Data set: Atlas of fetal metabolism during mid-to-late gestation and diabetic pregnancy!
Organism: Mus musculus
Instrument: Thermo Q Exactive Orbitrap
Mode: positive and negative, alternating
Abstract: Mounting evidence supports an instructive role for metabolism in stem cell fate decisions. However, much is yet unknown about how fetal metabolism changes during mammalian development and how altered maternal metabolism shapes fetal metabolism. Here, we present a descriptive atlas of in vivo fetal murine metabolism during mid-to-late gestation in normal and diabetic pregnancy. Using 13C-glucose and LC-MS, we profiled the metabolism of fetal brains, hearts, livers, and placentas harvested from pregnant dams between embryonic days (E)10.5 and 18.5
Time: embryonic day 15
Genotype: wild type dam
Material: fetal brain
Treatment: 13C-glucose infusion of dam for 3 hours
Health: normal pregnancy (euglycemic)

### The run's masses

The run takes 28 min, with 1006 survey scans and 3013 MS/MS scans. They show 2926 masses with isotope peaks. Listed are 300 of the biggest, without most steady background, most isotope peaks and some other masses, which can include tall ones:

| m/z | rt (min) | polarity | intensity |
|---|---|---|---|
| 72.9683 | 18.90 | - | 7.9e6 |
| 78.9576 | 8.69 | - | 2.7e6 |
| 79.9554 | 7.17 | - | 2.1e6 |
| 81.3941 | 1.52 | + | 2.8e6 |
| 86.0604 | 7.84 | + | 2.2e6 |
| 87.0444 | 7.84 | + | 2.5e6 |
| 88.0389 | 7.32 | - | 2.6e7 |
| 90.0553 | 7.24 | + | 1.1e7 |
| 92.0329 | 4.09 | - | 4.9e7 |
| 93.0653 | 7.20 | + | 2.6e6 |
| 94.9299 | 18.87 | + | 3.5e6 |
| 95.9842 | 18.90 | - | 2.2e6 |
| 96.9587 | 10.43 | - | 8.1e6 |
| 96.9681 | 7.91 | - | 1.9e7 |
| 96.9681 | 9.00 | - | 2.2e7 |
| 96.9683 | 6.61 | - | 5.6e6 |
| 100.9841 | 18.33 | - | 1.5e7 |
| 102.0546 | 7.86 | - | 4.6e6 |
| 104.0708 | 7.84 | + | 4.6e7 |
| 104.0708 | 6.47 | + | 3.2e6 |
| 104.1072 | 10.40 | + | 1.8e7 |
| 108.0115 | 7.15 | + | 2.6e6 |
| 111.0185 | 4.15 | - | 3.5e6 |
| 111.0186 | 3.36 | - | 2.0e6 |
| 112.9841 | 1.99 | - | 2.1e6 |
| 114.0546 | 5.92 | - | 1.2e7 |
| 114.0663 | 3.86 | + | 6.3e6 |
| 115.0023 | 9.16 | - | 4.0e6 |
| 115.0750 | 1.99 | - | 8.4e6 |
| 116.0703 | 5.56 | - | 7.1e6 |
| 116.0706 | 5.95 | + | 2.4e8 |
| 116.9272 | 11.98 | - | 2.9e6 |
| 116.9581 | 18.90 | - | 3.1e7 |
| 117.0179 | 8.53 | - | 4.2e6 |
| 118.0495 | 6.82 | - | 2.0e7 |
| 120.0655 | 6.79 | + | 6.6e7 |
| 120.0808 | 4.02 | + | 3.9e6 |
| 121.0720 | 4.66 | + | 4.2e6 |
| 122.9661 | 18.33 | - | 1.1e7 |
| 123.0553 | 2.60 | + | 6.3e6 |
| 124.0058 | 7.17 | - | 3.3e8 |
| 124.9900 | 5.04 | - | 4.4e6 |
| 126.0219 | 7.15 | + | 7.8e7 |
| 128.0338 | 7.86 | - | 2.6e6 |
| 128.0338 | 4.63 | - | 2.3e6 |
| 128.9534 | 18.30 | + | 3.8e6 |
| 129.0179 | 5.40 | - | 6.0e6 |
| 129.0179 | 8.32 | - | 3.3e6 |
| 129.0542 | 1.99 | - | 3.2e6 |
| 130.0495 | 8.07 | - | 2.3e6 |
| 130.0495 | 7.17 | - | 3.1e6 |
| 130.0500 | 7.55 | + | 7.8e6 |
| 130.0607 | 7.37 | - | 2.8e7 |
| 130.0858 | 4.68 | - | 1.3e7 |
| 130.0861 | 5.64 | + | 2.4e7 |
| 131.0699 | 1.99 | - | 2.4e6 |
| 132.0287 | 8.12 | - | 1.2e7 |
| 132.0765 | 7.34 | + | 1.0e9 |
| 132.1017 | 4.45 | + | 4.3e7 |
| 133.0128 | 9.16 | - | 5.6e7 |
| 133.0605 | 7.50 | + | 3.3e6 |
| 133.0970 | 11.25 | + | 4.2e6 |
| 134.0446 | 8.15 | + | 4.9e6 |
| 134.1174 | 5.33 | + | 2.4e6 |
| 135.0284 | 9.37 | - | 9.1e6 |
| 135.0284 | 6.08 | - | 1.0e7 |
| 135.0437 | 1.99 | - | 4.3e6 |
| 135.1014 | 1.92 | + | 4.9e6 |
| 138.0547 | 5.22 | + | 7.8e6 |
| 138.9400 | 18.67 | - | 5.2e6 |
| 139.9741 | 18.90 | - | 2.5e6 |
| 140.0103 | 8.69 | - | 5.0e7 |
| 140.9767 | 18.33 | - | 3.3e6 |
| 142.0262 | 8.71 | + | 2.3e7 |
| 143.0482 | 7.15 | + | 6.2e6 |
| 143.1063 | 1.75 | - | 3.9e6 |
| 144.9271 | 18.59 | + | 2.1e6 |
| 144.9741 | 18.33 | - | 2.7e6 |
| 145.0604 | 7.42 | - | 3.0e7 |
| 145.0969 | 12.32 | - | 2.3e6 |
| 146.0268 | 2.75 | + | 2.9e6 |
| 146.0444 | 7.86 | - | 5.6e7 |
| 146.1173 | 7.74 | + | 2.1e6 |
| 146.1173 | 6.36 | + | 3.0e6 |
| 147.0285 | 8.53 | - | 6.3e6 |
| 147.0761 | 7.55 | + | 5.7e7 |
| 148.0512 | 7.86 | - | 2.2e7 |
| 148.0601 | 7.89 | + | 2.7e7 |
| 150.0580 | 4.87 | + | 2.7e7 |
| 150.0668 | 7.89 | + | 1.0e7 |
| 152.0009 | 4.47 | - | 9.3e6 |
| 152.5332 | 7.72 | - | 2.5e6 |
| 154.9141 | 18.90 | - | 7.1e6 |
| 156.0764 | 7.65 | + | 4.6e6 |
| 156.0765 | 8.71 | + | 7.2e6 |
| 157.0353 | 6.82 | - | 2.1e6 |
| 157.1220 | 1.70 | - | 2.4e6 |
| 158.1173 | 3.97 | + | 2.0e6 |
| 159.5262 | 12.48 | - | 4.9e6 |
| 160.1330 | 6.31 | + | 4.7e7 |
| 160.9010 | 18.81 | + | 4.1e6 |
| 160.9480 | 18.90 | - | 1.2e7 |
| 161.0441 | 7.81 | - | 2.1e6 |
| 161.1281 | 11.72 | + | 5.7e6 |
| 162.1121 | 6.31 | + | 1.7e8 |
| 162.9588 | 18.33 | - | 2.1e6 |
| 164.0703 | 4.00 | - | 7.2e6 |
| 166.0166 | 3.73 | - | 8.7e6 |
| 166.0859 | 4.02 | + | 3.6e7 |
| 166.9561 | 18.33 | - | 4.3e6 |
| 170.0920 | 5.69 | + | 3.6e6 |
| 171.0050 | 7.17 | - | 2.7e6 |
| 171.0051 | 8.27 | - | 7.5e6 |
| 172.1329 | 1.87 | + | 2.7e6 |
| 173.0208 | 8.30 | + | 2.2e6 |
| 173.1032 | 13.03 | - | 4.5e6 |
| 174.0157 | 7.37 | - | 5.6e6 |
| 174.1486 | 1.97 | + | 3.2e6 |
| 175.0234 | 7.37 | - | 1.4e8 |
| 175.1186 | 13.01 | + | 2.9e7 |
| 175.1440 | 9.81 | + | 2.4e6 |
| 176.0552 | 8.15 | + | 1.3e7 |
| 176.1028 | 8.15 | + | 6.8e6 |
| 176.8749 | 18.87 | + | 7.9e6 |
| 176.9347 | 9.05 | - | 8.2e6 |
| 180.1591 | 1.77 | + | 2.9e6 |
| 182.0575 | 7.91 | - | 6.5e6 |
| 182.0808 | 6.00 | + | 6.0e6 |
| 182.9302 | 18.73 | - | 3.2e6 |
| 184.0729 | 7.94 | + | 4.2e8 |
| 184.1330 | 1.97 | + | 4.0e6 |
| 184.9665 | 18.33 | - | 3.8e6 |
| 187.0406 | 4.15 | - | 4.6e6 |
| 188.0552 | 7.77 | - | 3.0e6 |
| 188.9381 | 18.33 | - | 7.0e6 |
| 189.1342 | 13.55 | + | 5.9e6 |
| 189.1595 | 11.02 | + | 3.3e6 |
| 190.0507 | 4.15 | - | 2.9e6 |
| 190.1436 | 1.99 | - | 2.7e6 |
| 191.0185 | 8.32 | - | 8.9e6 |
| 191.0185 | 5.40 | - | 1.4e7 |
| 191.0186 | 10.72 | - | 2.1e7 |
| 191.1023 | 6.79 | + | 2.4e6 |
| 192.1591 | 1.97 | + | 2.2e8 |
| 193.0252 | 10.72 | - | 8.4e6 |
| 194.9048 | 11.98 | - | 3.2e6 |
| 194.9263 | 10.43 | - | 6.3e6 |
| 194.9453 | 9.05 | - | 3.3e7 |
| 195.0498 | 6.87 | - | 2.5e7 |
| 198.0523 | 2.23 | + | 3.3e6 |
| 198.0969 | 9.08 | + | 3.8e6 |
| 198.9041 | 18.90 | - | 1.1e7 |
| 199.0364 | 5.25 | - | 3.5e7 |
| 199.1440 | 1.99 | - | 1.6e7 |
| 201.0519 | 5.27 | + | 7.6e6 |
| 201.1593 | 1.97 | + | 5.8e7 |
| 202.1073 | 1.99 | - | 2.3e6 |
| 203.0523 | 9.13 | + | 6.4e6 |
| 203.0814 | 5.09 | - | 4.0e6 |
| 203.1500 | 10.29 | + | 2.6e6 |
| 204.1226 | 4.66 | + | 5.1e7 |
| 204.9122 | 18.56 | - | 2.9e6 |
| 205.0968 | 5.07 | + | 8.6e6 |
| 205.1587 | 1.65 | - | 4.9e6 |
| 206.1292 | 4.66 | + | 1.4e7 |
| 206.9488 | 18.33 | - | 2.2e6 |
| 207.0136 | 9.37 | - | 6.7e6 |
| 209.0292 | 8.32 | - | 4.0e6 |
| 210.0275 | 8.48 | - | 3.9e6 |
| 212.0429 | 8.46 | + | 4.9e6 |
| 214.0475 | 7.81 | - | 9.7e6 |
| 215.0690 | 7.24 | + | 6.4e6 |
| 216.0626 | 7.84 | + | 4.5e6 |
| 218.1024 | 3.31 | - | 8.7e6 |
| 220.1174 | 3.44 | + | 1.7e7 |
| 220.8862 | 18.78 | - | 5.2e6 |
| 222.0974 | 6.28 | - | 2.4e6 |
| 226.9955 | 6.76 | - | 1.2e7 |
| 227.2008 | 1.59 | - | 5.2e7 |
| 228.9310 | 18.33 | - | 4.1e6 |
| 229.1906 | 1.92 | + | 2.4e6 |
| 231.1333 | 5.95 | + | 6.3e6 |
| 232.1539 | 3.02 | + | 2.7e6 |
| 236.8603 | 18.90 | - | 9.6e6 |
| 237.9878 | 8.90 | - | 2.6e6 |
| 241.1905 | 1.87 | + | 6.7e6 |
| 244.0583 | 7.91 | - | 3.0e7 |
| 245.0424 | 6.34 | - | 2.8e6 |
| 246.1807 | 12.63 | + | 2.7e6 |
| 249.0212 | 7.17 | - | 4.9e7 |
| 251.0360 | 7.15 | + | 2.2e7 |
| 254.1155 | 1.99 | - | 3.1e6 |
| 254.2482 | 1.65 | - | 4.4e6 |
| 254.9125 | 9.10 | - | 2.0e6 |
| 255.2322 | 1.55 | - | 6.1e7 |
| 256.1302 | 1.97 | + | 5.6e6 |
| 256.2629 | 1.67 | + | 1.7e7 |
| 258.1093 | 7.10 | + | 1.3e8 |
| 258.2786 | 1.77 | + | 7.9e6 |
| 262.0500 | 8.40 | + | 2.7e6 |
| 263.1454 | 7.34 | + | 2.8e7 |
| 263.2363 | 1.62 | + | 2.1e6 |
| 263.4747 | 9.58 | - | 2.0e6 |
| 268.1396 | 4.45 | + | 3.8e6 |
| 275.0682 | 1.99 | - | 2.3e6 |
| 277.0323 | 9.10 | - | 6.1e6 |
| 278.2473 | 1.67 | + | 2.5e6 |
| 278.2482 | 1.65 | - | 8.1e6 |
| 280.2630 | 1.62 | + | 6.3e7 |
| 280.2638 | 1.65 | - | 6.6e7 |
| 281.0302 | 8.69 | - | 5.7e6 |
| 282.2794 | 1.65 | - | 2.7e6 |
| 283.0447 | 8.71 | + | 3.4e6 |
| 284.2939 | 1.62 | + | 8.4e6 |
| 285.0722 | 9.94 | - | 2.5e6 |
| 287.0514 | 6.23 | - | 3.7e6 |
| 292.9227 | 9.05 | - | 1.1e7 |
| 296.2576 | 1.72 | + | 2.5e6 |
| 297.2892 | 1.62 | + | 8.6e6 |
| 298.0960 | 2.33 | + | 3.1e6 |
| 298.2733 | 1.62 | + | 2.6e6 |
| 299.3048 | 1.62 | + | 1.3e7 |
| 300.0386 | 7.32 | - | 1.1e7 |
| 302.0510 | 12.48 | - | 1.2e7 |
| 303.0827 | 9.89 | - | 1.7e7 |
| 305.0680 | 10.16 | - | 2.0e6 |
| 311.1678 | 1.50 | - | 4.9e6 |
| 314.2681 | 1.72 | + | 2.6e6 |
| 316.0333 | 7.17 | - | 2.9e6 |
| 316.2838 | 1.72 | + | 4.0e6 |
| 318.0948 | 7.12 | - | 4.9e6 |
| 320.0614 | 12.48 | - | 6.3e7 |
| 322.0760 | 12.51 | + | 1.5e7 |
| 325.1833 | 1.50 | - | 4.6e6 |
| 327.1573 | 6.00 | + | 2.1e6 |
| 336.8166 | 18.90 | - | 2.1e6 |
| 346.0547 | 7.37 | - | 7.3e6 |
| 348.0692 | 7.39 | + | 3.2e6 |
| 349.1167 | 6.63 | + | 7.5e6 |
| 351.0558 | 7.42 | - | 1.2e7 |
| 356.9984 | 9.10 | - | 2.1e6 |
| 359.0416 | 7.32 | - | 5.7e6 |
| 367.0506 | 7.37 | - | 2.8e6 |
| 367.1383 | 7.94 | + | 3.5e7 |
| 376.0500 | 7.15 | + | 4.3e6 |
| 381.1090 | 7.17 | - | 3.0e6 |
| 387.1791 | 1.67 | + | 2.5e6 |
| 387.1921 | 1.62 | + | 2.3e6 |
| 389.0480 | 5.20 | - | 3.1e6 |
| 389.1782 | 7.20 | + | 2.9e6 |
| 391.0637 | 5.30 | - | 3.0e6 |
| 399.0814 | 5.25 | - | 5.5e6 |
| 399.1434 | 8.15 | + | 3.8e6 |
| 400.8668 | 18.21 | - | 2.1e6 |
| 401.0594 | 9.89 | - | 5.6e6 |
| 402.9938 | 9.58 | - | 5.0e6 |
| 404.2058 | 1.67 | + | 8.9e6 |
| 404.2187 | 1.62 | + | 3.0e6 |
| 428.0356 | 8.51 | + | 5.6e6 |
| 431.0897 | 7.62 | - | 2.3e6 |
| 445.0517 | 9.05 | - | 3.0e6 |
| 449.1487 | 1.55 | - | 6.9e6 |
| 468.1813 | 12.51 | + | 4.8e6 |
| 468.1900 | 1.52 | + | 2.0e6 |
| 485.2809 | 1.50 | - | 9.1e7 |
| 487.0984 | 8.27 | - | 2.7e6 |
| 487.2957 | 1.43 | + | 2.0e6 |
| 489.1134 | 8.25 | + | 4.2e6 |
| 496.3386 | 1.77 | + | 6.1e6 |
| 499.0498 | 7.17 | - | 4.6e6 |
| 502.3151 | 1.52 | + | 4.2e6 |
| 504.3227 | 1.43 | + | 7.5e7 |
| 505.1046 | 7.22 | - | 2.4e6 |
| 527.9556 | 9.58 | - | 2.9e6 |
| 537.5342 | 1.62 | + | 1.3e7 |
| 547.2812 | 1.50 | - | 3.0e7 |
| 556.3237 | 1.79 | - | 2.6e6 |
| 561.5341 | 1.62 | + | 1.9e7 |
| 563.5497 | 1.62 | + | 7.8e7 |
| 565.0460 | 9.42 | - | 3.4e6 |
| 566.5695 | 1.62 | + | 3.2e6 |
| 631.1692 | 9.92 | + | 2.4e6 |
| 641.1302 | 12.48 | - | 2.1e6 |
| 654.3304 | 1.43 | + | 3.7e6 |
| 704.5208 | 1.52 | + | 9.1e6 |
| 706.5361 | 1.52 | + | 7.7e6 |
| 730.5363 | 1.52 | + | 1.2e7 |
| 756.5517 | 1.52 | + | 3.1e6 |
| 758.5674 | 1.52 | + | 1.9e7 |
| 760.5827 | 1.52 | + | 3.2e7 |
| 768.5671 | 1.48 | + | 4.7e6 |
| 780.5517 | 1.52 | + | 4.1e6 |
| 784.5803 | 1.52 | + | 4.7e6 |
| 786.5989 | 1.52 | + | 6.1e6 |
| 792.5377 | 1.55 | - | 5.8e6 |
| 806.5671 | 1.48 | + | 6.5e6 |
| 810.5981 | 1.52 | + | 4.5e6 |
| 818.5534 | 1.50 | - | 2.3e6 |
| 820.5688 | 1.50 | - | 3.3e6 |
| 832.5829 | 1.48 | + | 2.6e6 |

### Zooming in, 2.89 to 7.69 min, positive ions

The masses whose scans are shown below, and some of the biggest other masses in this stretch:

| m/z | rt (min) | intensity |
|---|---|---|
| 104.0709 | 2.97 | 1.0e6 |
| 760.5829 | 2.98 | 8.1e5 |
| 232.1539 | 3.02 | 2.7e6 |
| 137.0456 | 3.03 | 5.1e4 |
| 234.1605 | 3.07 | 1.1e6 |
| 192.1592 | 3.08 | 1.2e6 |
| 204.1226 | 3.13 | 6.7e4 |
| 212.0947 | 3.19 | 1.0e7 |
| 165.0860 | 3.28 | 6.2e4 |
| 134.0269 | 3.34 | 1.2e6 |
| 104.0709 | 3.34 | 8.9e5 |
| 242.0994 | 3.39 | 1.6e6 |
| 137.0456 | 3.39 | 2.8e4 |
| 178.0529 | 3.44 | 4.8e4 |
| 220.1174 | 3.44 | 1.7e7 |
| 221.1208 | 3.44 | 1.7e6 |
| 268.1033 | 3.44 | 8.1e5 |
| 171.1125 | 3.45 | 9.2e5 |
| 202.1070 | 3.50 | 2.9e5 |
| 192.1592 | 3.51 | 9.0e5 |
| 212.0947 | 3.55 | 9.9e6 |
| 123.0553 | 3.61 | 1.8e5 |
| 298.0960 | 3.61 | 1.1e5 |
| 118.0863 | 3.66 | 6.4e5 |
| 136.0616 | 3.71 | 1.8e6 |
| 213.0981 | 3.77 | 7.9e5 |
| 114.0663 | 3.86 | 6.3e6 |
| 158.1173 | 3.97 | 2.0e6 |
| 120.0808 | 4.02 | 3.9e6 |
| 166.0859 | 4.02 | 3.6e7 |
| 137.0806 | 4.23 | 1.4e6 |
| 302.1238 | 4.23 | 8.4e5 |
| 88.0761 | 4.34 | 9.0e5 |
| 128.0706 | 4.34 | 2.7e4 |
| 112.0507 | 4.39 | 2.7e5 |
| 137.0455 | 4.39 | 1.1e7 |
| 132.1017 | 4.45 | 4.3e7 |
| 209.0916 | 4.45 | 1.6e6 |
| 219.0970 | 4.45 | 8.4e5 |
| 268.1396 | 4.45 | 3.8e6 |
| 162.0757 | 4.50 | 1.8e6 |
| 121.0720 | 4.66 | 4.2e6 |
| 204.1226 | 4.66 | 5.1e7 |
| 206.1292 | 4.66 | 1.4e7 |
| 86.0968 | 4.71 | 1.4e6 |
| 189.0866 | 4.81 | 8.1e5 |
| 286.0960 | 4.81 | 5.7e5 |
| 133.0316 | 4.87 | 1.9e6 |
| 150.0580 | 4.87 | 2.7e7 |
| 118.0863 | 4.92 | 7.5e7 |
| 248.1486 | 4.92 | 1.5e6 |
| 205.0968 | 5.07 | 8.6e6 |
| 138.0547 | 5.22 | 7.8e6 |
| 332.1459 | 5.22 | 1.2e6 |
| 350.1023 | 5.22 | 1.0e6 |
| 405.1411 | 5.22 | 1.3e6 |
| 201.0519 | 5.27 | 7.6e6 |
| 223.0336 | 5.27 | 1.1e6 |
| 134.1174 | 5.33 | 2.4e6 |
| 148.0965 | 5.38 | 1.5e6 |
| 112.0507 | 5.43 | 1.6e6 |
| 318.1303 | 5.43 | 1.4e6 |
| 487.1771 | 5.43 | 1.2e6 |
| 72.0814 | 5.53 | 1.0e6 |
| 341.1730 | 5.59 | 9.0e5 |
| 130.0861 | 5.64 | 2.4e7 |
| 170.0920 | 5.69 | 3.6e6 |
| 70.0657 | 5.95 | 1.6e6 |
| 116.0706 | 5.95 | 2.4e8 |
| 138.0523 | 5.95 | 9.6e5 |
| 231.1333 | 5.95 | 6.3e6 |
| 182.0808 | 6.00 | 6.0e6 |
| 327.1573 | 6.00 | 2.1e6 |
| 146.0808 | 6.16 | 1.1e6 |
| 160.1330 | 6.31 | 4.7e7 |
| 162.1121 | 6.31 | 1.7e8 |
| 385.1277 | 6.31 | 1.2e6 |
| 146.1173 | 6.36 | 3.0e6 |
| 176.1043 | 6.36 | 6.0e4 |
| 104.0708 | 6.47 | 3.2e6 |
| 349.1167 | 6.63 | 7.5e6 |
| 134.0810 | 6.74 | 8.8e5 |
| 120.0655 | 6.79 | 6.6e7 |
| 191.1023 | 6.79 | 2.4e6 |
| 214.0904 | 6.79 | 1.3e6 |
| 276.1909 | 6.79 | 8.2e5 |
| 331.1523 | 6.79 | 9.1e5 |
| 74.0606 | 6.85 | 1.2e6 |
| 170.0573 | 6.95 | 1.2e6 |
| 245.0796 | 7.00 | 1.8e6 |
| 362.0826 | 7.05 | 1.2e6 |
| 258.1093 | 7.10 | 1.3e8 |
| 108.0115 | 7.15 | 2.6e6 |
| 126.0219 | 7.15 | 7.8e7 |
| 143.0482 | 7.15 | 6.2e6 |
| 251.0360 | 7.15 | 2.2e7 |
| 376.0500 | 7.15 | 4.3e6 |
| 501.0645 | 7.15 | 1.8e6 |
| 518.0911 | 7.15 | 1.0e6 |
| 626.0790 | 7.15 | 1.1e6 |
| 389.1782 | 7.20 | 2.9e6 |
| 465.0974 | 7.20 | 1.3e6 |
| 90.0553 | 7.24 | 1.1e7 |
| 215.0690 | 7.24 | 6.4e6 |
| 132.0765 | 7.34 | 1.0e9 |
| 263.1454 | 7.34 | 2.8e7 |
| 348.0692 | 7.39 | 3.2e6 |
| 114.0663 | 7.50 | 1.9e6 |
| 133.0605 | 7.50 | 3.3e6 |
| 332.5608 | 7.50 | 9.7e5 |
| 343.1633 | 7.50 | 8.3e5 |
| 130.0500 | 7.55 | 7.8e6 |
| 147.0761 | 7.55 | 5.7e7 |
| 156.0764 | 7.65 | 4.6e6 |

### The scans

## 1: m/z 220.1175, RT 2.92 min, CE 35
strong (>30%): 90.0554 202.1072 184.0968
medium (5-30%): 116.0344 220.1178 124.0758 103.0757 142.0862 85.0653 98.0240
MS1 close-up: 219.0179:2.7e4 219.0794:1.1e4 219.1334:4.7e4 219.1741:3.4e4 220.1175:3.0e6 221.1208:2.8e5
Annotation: pantothenic acid, C9H17NO5, [M+H]+, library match (level 2). SMILES CC(C)(CO)C(O)C(=O)NCCC(=O)O. Compound class: Organooxygen compounds.
Peaks:
- 85.0653 C5H9O+ (loss of C4H9NO4)
- 90.0554 C3H8NO2+ (loss of C6H10O3)
- 98.0240 C4H4NO2+
- 103.0757 C5H11O2+ (piece *C(O)C(C)(C)CO)
- 116.0344 C4H6NO3+ (piece *C(=O)NCCC(=O)O)
- 124.0758 C7H10NO+
- 142.0862 C7H12NO2+ (loss of C2H6O3)
- 184.0968 C9H14NO3+ (loss of 2 H2O)
- 202.1072 C9H16NO4+ (loss of H2O)
- 220.1178 C9H18NO5+ (precursor)

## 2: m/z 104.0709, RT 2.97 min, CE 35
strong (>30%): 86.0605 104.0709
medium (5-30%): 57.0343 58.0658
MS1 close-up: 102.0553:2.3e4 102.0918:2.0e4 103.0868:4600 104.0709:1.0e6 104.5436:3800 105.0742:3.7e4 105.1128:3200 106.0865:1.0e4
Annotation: [M+H]+ of C4H9NO2; a weak lead is 3-aminoisobutanoic acid, CC(CN)C(=O)O or something close to it.
Candidates for C4H9NO2 [M+H]+, with the chance of each:
- 3-aminoisobutanoic acid, CC(CN)C(=O)O: 0.40
- not listed: 0.60
Peaks:
- 57.0343 C3H5O+ (loss of CH5NO)
- 58.0658 C3H8N+ (loss of CH2O2)
- 86.0605 C4H8NO+ (loss of H2O)
- 104.0709 C4H10NO2+ (precursor)

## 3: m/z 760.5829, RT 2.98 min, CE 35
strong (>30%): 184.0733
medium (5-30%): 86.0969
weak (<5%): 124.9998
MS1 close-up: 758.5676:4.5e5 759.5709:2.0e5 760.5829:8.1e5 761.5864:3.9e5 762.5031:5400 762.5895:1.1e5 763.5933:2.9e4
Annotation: Fragments are those of a phosphatidylcholine. Mass fits PC 34:1, C42H82NO8P, as [M+H]+.
Peaks:
- 86.0969 C5H12N+
- 124.9998 C2H6O4P+
- 184.0733 C5H15NO4P+

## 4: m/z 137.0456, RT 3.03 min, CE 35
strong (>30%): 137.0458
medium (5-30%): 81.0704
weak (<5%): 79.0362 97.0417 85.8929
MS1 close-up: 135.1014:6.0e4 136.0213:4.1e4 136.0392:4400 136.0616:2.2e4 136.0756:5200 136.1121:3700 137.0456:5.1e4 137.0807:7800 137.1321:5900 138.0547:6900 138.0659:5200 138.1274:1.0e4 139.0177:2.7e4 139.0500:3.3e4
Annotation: Composition C5H5N4O+; not identified further. This scan alone may not settle the call.

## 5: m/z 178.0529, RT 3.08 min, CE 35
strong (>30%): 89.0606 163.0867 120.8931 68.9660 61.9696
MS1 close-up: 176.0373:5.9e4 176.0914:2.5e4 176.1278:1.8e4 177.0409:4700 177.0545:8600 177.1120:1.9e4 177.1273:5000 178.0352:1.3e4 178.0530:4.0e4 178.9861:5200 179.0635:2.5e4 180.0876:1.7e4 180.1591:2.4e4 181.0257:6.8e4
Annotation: Ion formula probably C6H12NO3S+. Much of the strong signal is not assigned to this ion.

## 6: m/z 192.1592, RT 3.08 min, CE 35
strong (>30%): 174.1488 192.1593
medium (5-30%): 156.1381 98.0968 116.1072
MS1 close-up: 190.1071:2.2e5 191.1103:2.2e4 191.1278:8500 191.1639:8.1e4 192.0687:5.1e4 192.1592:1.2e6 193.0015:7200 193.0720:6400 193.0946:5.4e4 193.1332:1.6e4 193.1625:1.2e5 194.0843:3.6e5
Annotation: C9H21NO3, seen as [M+H]+. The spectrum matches Triisopropanolamine, C(C)(O)CN(CC(C)O)CC(C)O (MSI level 2).
Peaks:
- 98.0968 C6H12N+
- 116.1072 C6H14NO+ (loss of C3H8O2)
- 156.1381 C9H18NO+ (loss of 2 H2O)
- 174.1488 C9H20NO2+ (loss of H2O)
- 192.1593 C9H22NO3+ (precursor)

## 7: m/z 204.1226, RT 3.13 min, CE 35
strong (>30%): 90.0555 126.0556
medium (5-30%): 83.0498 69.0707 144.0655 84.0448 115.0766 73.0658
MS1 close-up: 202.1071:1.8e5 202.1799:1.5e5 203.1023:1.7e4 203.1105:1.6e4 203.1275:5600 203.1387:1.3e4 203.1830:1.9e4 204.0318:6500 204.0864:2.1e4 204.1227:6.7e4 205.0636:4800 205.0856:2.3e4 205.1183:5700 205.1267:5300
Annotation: Composition C9H18NO4+; not identified further. Class: Carboxylic acids and derivatives.
Peaks:
- 69.0707 C5H9+ (loss of C4H9NO4)
- 83.0498 C5H7O+ (loss of C4H11NO3)
- 84.0448 C4H6NO+ (loss of C5H12O3)
- 90.0555 C3H8NO2+ (loss of C6H10O2)
- 126.0556 C6H8NO2+
- 144.0655 C6H10NO3+ (loss of C3H8O)

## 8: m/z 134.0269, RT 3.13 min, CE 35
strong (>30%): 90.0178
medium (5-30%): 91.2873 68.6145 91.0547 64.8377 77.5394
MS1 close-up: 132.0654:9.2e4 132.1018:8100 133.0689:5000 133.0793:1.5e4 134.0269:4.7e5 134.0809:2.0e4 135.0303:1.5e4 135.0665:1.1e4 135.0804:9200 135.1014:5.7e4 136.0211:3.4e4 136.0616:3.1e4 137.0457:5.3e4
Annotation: Ion formula probably C4H8NO2S+. Much of the strong signal is not assigned to this ion.

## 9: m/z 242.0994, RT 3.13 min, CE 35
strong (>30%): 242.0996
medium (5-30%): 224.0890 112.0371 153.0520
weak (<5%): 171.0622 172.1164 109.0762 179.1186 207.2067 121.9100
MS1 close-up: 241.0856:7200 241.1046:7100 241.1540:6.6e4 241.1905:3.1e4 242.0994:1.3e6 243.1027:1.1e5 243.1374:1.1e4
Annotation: This mass peaks at the same time as that of scan 1, and together they fit one molecule, C9H17NO5, as [M+H]+ there and [M+Na]+ here. Likely pantothenic acid, CC(C)(CO)C(O)C(=O)NCCC(=O)O (C9H17NO5, [M+Na]+).
Candidates for C9H17NO5 [M+Na]+, with the chance of each:
- pantothenic acid, CC(C)(CO)C(O)C(=O)NCCC(=O)O: 0.84
- not listed: 0.16
Peaks:
- 112.0371 C3H7NNaO2+ (loss of C6H10O3)
- 153.0520 C6H10NaO3+ (loss of C3H7NO2)
- 171.0622 C6H12NaO4+ (loss of C3H5NO)
- 224.0890 C9H15NNaO4+ (loss of H2O)
- 242.0996 C9H17NNaO5+ (precursor)

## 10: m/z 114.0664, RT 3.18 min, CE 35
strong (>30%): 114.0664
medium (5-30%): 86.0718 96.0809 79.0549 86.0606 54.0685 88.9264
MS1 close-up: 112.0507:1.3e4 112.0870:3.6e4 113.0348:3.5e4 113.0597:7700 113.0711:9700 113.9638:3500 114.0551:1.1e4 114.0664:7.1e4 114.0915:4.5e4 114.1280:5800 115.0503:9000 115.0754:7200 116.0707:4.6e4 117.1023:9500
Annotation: Composition C4H8N3O+; not identified further. This scan alone may not settle the call.

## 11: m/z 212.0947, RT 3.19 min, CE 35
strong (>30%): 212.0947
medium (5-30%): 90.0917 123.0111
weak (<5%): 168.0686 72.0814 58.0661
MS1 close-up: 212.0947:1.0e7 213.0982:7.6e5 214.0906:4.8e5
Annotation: Composition C7H18NO4S+; not identified further. Class: Organic sulfonic acids and derivatives.
Peaks:
- 58.0661 C3H8N+ (loss of C4H10O4S)
- 72.0814 C4H10N+ (loss of C3H8O4S)
- 90.0917 C4H12NO+ (loss of C3H6O3S)
- 123.0111 C3H7O3S+ (loss of C4H11NO)
- 168.0686 C5H14NO3S+ (loss of C2H4O)
- 212.0947 C7H18NO4S+ (precursor)

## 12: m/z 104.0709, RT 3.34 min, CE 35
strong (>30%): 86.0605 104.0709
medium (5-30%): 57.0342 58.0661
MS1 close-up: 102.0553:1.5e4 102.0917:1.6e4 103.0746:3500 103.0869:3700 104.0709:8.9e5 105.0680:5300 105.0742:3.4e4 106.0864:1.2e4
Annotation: [M+H]+ of C4H9NO2; a weak lead is 3-aminoisobutanoic acid, CC(CN)C(=O)O or something close to it.
Candidates for C4H9NO2 [M+H]+, with the chance of each:
- 3-aminoisobutanoic acid, CC(CN)C(=O)O: 0.40
- not listed: 0.60
Peaks:
- 57.0342 C3H5O+ (loss of CH5NO)
- 58.0661 C3H8N+ (loss of CH2O2)
- 86.0605 C4H8NO+ (loss of H2O)
- 104.0709 C4H10NO2+ (precursor)

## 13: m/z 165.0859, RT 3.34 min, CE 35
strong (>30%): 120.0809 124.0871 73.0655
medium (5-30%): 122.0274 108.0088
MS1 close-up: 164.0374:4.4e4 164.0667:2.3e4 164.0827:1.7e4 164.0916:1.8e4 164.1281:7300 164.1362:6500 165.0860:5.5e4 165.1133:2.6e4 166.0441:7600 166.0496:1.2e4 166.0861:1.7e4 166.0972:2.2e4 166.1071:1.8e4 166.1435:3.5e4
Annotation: No formula scored well. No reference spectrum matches.

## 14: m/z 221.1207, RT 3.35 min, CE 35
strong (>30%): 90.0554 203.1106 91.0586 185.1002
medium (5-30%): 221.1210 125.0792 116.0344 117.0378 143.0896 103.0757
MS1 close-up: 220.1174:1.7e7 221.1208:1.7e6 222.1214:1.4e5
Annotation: Composition C9H18NO5+; not identified further. The selected precursor is its M+1 isotope peak.

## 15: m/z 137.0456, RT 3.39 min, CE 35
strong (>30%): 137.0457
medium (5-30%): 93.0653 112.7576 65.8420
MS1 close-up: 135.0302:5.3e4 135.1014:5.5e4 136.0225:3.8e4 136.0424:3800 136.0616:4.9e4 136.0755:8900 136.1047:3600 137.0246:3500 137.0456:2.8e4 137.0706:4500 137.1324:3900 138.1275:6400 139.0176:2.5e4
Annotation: Composition C5H5N4O+; not identified further. This scan alone may not settle the call.

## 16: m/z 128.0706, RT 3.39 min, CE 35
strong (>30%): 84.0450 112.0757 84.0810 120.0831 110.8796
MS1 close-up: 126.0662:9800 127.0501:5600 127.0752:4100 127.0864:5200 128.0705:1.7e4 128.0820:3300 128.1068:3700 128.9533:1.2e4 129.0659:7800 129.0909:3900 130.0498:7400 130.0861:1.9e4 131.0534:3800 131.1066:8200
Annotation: C6H10NO2+; most likely C6H9NO2 as [M+H]+. No structure assigned.
Peaks:
- 84.0450 C4H6NO+ (loss of C2H4O)
- 84.0810 C5H10N+ (loss of CO2)

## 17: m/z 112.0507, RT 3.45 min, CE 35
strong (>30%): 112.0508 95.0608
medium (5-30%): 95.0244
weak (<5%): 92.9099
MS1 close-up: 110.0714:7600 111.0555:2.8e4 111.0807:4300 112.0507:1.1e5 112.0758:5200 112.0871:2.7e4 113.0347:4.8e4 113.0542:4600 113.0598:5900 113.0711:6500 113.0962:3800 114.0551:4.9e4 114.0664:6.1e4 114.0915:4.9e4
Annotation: Composition C4H6N3O+; not identified further. This scan alone may not settle the call.

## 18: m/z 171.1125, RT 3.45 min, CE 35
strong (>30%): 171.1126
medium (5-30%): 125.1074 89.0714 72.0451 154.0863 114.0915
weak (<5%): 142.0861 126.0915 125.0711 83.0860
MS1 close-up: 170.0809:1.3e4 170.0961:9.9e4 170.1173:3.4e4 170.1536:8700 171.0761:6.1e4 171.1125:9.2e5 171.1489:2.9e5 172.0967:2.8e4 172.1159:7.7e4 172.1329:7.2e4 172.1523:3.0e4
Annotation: Composition C8H15N2O2+; not identified further.
Candidates for C8H14N2O2 [M+H]+, with the chance of each:
- 1,5-diazecane-2,6-dione, O=C1CCCCNC(=O)CCN1: 0.10
- not listed: 0.90
Peaks:
- 72.0451 C3H6NO+ (loss of C5H9NO)
- 83.0860 C6H11+ (loss of C2H4N2O2)
- 89.0714 C3H9N2O+ (loss of C5H6O)
- 114.0915 C6H12NO+ (loss of C2H3NO)
- 125.0711 C6H9N2O+ (loss of C2H6O)
- 125.1074 C7H13N2+ (loss of CH2O2)
- 126.0915 C7H12NO+ (loss of CH3NO)
- 142.0861 C7H12NO2+ (loss of CH3N)
- 154.0863 C8H12NO2+ (loss of NH3)
- 171.1126 C8H15N2O2+ (precursor)

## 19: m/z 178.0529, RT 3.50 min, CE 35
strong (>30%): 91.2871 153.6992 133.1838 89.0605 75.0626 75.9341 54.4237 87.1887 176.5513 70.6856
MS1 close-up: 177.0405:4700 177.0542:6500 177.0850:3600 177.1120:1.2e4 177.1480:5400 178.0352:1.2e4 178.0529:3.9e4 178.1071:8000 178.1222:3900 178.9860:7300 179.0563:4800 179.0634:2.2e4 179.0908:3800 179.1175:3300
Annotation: Ion formula probably C6H12NO3S+. Much of the strong signal is not assigned to this ion.

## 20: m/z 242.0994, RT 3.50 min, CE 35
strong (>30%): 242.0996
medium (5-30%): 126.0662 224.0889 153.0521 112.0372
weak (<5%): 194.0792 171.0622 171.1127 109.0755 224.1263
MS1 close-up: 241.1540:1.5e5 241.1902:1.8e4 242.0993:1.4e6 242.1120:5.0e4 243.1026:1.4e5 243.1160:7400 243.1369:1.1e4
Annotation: This mass peaks at the same time as that of scan 1, and the two masses fit one molecule, C9H17NO5, as [M+H]+ there and [M+Na]+ here. [M+Na]+ of C9H17NO5; best candidate, uncertain: pantothenic acid, CC(C)(CO)C(O)C(=O)NCCC(=O)O.
Candidates for C9H17NO5 [M+Na]+, with the chance of each:
- pantothenic acid, CC(C)(CO)C(O)C(=O)NCCC(=O)O: 0.68
- CC(C)(CO)C(O)C(=O)OCCC(N)=O: 0.05
- 3-[(2,4-dihydroxy-4-methylpentanoyl)amino]propanoic acid, CC(C)(O)CC(O)C(=O)NCCC(=O)O: 0.04
- not listed: 0.23
Peaks:
- 112.0372 C3H7NNaO2+ (loss of C6H10O3)
- 153.0521 C6H10NaO3+ (loss of C3H7NO2)
- 171.0622 C6H12NaO4+ (loss of C3H5NO)
- 194.0792 C8H13NNaO3+ (loss of CH4O2)
- 224.0889 C9H15NNaO4+ (loss of H2O)
- 242.0996 C9H17NNaO5+ (precursor)

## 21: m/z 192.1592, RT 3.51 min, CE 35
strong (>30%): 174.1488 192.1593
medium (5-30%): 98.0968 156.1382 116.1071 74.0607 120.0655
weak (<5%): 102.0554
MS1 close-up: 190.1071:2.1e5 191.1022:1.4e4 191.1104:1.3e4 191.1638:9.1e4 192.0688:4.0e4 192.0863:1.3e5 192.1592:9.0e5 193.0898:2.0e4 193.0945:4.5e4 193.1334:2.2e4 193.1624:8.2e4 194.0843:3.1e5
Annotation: [M+H]+ of Triisopropanolamine (C9H21NO3); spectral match. CC(O)CN(CC(C)O)CC(C)O.
Peaks:
- 98.0968 C6H12N+
- 116.1071 C6H14NO+ (loss of C3H8O2)
- 156.1382 C9H18NO+ (loss of 2 H2O)
- 174.1488 C9H20NO2+ (loss of H2O)
- 192.1593 C9H22NO3+ (precursor)

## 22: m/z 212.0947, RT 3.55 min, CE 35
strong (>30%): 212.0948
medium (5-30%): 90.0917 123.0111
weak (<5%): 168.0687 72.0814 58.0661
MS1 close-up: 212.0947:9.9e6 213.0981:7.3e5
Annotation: Composition C7H18NO4S+; not identified further. Class: Organic sulfonic acids and derivatives.
Peaks:
- 58.0661 C3H8N+ (loss of C4H10O4S)
- 72.0814 C4H10N+ (loss of C3H8O4S)
- 90.0917 C4H12NO+ (loss of C3H6O3S)
- 123.0111 C3H7O3S+ (loss of C4H11NO)
- 168.0687 C5H14NO3S+ (loss of C2H4O)
- 212.0948 C7H18NO4S+ (precursor)

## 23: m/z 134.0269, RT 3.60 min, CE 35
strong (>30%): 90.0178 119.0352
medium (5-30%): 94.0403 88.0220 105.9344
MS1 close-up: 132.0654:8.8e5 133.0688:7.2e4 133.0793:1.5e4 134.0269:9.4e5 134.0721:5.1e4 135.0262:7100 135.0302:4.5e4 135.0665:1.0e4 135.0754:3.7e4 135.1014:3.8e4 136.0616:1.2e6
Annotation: Ion formula probably C4H8NO2S+. Much of the strong signal is not assigned to this ion.

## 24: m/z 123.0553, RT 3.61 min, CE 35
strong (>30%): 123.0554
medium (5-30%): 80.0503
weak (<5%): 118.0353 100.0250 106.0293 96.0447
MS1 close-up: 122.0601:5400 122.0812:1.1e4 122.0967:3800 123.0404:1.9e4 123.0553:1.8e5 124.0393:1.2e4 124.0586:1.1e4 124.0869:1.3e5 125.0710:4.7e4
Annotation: Nicotinamide, NC(=O)c1cccnc1; C6H6N2O, [M+H]+. No standard was run. Class: Pyridines and derivatives.
Candidates for C6H6N2O [M+H]+, with the chance of each:
- Nicotinamide, NC(=O)c1cccnc1: 0.90
- Isonicotinamide, NC(=O)c1ccncc1: 0.04
- not listed: 0.06
Peaks:
- 80.0503 C5H6N+ (loss of HNCO)
- 96.0447 C5H6NO+ (loss of HCN)
- 106.0293 C6H4NO+ (loss of NH3)
- 123.0554 C6H7N2O+ (precursor)

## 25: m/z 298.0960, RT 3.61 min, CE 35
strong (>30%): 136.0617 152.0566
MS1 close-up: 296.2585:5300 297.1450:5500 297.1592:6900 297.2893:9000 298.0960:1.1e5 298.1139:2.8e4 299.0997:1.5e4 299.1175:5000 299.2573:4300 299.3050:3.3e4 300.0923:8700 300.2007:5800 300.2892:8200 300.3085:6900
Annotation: 5'-methylthioadenosine, CSCC1OC(n2cnc3c(N)ncnc32)C(O)C1O; C11H15N5O3S, [M+H]+. No standard was run. Class: 5'-deoxyribonucleosides.
Candidates for C11H15N5O3S [M+H]+, with the chance of each:
- 5'-methylthioadenosine, CSCC1OC(n2cnc3c(N)ncnc32)C(O)C1O: 0.92
- not listed: 0.08
Peaks:
- 136.0617 C5H6N5+ protonated adenine
- 152.0566 C5H6N5O+ (loss of C6H10O2S)

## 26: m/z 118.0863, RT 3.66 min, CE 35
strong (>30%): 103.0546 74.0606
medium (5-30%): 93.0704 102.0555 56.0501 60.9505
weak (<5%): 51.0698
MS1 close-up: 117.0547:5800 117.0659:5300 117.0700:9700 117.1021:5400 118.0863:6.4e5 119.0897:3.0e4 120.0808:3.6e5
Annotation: Composition C5H12NO2+; not identified further. Much of the strong signal is not assigned to this ion.

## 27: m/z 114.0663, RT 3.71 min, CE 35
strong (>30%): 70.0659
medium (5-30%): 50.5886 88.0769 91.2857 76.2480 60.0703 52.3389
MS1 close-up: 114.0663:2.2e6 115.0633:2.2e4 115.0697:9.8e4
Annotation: Ion formula probably C4H8N3O+. This scan alone may not settle the call.

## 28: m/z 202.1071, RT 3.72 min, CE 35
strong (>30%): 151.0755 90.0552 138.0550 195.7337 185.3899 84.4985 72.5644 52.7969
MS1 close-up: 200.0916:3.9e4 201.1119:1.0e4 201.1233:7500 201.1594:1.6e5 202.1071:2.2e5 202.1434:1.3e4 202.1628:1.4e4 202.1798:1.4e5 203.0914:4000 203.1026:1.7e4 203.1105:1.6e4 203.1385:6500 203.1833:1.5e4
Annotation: This mass peaks at the same time as that of scan 1, which has this ion among its fragments, so it may be a piece broken off in the ion source. Going by this scan only: Ion formula probably C9H16NO4+.

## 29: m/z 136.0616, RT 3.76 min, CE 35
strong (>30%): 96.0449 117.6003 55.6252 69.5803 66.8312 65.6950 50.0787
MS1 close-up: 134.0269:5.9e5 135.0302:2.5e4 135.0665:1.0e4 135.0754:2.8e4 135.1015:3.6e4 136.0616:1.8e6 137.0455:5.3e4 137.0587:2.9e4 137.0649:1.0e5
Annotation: Ion formula probably C5H6N5+. This scan alone may not settle the call. Much of the strong signal is not assigned to this ion.

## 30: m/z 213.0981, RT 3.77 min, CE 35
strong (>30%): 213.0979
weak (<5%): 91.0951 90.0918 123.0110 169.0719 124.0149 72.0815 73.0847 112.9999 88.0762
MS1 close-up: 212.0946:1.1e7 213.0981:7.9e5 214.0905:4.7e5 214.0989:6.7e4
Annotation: Composition C7H18NO4S+; not identified further. The selected precursor is its M+1 isotope peak.

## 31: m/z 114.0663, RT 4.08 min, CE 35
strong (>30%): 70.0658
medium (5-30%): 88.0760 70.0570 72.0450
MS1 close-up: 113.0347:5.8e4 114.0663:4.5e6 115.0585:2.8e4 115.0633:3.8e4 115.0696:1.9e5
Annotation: C4H8N3O+; most likely C4H7N3O as [M+H]+. No structure assigned.

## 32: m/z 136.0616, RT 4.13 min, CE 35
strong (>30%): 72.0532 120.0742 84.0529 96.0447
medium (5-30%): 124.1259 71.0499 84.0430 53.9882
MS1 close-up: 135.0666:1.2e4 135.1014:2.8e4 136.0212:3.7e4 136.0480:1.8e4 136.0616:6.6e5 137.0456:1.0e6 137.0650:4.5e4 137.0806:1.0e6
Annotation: Ion formula probably C5H6N5+. This scan alone may not settle the call. Much of the strong signal is not assigned to this ion.

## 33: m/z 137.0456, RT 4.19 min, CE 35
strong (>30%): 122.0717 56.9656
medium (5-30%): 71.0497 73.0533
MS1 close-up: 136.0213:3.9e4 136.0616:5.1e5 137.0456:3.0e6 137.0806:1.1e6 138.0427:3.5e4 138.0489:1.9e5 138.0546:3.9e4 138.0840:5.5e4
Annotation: Ion formula probably C5H5N4O+. Much of the strong signal is not assigned to this ion.

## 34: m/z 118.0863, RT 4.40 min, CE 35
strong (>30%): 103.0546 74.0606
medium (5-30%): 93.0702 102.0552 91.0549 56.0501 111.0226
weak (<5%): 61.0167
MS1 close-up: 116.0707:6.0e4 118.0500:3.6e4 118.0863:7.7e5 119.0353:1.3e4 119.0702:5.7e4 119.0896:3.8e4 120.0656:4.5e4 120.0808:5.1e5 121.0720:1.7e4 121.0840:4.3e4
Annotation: Composition C5H12NO2+; not identified further. Much of the strong signal is not assigned to this ion.

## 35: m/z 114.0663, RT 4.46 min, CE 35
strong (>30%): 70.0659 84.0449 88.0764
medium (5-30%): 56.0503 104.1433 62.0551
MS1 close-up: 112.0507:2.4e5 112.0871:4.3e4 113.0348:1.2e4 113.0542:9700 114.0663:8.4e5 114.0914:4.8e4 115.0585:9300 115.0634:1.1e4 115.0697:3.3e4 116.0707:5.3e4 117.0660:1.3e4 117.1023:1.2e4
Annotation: Ion formula probably C4H8N3O+. This scan alone may not settle the call.

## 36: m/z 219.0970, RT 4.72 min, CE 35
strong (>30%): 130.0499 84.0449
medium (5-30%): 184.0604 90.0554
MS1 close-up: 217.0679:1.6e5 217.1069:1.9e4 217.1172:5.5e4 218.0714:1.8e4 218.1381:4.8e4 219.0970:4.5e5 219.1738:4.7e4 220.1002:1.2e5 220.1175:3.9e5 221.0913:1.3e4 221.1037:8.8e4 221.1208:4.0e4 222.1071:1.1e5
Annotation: Precursor loses H2O + NH3 to 184.0604. Fragments with one fitting formula: 130.0499 C5H8NO3+, 90.0554 C3H8NO2+, 84.0449 C4H6NO+. Possible markers: 84.0449 (glutamate or glutamine fragment). No formula scored well. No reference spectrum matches.

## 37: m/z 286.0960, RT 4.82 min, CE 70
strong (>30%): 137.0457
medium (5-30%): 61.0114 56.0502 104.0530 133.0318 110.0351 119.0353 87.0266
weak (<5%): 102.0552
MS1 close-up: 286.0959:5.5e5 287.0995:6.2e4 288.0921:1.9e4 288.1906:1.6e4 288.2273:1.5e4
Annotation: Fragments with one fitting formula: 56.0502 C3H6N+. No formula scored well. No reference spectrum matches.

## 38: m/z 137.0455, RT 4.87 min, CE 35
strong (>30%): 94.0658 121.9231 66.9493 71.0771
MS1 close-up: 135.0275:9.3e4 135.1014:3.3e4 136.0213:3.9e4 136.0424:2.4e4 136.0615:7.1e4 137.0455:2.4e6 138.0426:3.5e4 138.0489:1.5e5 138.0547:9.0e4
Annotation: Ion formula probably C5H5N4O+. Much of the strong signal is not assigned to this ion.

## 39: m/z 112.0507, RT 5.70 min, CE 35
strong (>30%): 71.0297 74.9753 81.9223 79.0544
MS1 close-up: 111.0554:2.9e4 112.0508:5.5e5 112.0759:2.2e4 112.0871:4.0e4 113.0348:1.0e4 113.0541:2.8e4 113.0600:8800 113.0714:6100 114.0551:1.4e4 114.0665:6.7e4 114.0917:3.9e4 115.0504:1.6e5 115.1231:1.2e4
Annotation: Composition C4H6N3O+; not identified further. This scan alone may not settle the call. Much of the strong signal is not assigned to this ion.

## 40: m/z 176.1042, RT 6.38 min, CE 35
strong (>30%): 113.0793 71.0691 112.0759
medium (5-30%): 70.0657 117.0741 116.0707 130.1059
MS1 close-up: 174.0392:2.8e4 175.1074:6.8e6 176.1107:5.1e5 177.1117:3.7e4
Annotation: Fragments with one fitting formula: 116.0707 C5H10NO2+, 112.0759 C6H10NO+, 70.0657 C4H8N+. Possible markers: 70.0657 (proline immonium). No formula scored well. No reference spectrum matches. The spectrum may be mixed.

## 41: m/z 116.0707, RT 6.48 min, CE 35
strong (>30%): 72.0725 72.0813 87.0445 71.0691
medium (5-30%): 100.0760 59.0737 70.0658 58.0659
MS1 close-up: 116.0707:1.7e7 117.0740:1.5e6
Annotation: C5H10NO2+; most likely C5H9NO2 as [M+H]+. No structure assigned. Much of the strong signal is not assigned to this ion.

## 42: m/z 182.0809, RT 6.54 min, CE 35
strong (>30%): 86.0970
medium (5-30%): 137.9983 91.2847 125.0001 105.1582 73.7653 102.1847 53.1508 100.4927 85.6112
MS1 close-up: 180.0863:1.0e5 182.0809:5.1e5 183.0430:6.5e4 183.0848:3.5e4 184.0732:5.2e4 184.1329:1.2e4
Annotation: Composition C9H12NO3+; not identified further. This scan alone may not settle the call.

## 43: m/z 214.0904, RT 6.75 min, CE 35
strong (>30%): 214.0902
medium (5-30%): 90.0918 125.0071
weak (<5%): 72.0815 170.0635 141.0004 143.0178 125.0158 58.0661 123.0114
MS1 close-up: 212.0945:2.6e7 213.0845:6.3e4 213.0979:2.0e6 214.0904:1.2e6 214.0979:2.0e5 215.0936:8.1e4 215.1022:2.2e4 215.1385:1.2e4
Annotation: Ion formula probably C7H18NO4S+. The selected precursor is its M+2 isotope peak.

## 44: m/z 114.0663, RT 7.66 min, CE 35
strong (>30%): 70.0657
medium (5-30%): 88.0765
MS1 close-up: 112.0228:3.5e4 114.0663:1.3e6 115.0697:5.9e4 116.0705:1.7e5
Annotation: C4H8N3O+; most likely C4H7N3O as [M+H]+. No structure assigned.

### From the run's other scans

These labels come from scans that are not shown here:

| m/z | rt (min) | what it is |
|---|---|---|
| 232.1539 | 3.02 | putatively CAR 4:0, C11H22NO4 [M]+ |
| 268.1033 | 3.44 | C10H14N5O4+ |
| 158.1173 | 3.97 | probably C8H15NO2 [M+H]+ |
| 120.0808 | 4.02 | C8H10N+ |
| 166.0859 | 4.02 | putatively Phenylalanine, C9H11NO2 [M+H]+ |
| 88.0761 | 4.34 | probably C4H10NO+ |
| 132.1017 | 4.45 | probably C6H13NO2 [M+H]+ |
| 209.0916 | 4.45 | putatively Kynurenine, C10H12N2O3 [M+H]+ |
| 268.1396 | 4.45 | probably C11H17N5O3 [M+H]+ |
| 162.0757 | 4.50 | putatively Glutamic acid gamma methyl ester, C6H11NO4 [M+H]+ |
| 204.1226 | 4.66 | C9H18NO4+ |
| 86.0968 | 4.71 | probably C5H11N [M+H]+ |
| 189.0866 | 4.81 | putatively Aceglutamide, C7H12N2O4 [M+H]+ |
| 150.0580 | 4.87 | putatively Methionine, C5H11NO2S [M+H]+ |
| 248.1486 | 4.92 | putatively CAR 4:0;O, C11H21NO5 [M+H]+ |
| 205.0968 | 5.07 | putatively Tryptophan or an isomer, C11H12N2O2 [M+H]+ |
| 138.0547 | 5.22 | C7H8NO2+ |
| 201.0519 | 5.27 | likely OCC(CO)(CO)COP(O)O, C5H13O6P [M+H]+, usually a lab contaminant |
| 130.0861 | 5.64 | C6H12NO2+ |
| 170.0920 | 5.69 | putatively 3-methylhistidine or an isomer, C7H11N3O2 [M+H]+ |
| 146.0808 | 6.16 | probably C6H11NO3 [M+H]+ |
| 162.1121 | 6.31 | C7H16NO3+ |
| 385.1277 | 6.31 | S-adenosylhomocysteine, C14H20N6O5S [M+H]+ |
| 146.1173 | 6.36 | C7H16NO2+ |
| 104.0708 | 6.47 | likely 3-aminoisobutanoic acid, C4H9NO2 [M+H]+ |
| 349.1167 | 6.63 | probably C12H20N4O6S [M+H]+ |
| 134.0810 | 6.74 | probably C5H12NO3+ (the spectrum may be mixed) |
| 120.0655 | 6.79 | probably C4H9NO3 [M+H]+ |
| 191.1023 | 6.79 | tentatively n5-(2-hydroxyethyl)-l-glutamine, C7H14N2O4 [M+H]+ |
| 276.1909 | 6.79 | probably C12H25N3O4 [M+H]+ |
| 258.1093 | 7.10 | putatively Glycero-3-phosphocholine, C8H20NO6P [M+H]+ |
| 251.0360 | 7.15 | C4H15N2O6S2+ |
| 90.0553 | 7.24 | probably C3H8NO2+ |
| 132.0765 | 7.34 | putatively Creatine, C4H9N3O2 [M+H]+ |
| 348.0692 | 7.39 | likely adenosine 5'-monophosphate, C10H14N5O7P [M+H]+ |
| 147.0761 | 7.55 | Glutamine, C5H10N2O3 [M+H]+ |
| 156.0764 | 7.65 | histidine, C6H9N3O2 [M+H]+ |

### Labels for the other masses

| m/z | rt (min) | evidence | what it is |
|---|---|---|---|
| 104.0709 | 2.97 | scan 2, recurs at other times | tentatively 3-aminoisobutanoic acid or an isomer, C4H9NO2 [M+H]+ (perhaps background, or a peak's tail) |
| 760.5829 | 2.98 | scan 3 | PC 34:1, C42H82NO8P [M+H]+ |
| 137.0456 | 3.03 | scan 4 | probably C5H5N4O+ |
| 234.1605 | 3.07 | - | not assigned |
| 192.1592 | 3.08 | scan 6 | putatively Triisopropanolamine, C9H21NO3 [M+H]+, usually a lab contaminant |
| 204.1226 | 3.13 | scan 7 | C9H18NO4+ |
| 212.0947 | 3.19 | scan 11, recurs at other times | C7H18NO4S+ (perhaps background, or a peak's tail) |
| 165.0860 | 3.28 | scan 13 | not assigned |
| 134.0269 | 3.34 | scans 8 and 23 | tentatively C4H8NO2S+ (the spectrum may be mixed) |
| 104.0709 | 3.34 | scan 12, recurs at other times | tentatively 3-aminoisobutanoic acid or an isomer, C4H9NO2 [M+H]+ (perhaps background, or a peak's tail) |
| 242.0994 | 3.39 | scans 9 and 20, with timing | probably [M+Na]+ of the molecule that gives 220.1174 (putatively pantothenic acid) |
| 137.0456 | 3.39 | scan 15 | probably C5H5N4O+ |
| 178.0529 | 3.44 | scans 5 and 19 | tentatively C6H12NO3S+ (the spectrum may be mixed) |
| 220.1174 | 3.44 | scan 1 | putatively pantothenic acid, C9H17NO5 [M+H]+ |
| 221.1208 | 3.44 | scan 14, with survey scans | probably an isotope peak of 220.1174 |
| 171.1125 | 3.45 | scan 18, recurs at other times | C8H15N2O2+ (perhaps background, or a peak's tail) |
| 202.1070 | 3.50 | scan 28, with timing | C9H16NO4+, probably an in-source fragment of the molecule that gives 220.1174 (putatively pantothenic acid) |
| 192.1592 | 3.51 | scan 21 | putatively Triisopropanolamine, C9H21NO3 [M+H]+, usually a lab contaminant |
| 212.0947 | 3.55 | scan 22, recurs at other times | C7H18NO4S+ (perhaps background, or a peak's tail) |
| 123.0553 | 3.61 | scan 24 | Nicotinamide, C6H6N2O [M+H]+ |
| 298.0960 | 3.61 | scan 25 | 5'-methylthioadenosine, C11H15N5O3S [M+H]+ |
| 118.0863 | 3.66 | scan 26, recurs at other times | probably C5H12NO2+ (the spectrum may be mixed) (perhaps background, or a peak's tail) |
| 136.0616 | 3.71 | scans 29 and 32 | tentatively C5H6N5+ (the spectrum may be mixed) |
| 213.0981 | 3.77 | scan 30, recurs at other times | perhaps an isotope peak of C7H18NO4S+ (perhaps background, or a peak's tail) |
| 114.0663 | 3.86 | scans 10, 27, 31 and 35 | probably C4H7N3O [M+H]+ |
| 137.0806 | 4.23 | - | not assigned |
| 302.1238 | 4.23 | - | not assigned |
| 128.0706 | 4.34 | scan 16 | probably C6H9NO2 [M+H]+ |
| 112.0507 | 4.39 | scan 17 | probably C4H6N3O+ |
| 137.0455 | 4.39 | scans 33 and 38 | tentatively C5H5N4O+ (the spectrum may be mixed) |
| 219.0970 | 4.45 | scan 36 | not assigned |
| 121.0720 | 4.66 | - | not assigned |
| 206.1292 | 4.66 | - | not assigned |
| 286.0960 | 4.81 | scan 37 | not assigned |
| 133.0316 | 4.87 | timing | probably [M+H-NH3]+ of the molecule that gives 150.0580 (putatively Methionine) |
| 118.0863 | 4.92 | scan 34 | probably C5H12NO2+ (the spectrum may be mixed) |
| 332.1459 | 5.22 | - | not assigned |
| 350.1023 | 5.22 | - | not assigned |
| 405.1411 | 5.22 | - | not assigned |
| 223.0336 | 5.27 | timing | probably [M+Na]+ of the molecule that gives 201.0519 (likely OCC(CO)(CO)COP(O)O), usually a lab contaminant |
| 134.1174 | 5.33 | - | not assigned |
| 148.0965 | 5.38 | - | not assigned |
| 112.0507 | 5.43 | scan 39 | probably C4H6N3O+ (the spectrum may be mixed) |
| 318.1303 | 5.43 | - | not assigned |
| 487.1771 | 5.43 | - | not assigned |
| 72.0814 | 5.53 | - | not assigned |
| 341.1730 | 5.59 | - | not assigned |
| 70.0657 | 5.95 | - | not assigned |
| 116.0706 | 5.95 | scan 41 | probably C5H9NO2 [M+H]+ (the spectrum may be mixed) |
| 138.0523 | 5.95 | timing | probably [M+Na]+ of the molecule that gives 116.0706 (C5H9NO2) |
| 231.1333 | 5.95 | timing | probably [2M+H]+ of the molecule that gives 116.0706 (C5H9NO2) |
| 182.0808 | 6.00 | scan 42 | probably C9H12NO3+ |
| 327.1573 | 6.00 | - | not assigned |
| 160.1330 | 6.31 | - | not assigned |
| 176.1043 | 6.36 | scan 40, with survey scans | probably an isotope peak of 175.1074 |
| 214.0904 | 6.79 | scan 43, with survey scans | probably an isotope peak of 212.0946 |
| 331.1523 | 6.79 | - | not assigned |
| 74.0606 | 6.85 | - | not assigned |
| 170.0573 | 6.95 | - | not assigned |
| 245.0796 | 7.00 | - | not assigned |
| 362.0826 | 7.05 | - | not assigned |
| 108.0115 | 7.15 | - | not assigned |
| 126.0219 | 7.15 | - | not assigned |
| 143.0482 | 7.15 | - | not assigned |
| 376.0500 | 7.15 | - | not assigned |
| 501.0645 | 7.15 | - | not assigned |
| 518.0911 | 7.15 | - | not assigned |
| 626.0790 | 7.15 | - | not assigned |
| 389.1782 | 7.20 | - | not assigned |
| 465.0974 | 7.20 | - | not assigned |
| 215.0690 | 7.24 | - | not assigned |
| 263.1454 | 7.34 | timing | probably [2M+H]+ of the molecule that gives 132.0765 (putatively Creatine) |
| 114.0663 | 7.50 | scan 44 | probably C4H7N3O [M+H]+ |
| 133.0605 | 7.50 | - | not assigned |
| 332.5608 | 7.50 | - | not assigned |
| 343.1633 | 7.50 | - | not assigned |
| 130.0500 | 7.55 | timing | probably [M+H-NH3]+ of the molecule that gives 147.0761 (Glutamine) |

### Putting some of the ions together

- At 3.44 min, 3 masses probably come from one molecule, putatively pantothenic acid (C9H17NO5): 220.1174 [M+H]+, 242.0994 [M+Na]+ and 202.1070 fragment.
- At 4.87 min, 2 masses probably come from one molecule, putatively Methionine (C5H11NO2S): 150.0580 [M+H]+ and 133.0316 [M+H-NH3]+.
- At 5.27 min, 2 masses probably come from one molecule, likely OCC(CO)(CO)COP(O)O (C5H13O6P), usually a lab contaminant: 201.0519 [M+H]+ and 223.0336 [M+Na]+.
- At 5.95 min, 3 masses probably come from one molecule, C5H9NO2: 116.0706 [M+H]+, 138.0523 [M+Na]+ and 231.1333 [2M+H]+.
- At 7.34 min, 2 masses probably come from one molecule, putatively Creatine (C4H9N3O2): 132.0765 [M+H]+ and 263.1454 [2M+H]+.
- At 7.55 min, 2 masses probably come from one molecule, Glutamine (C5H10N2O3): 147.0761 [M+H]+ and 130.0500 [M+H-NH3]+.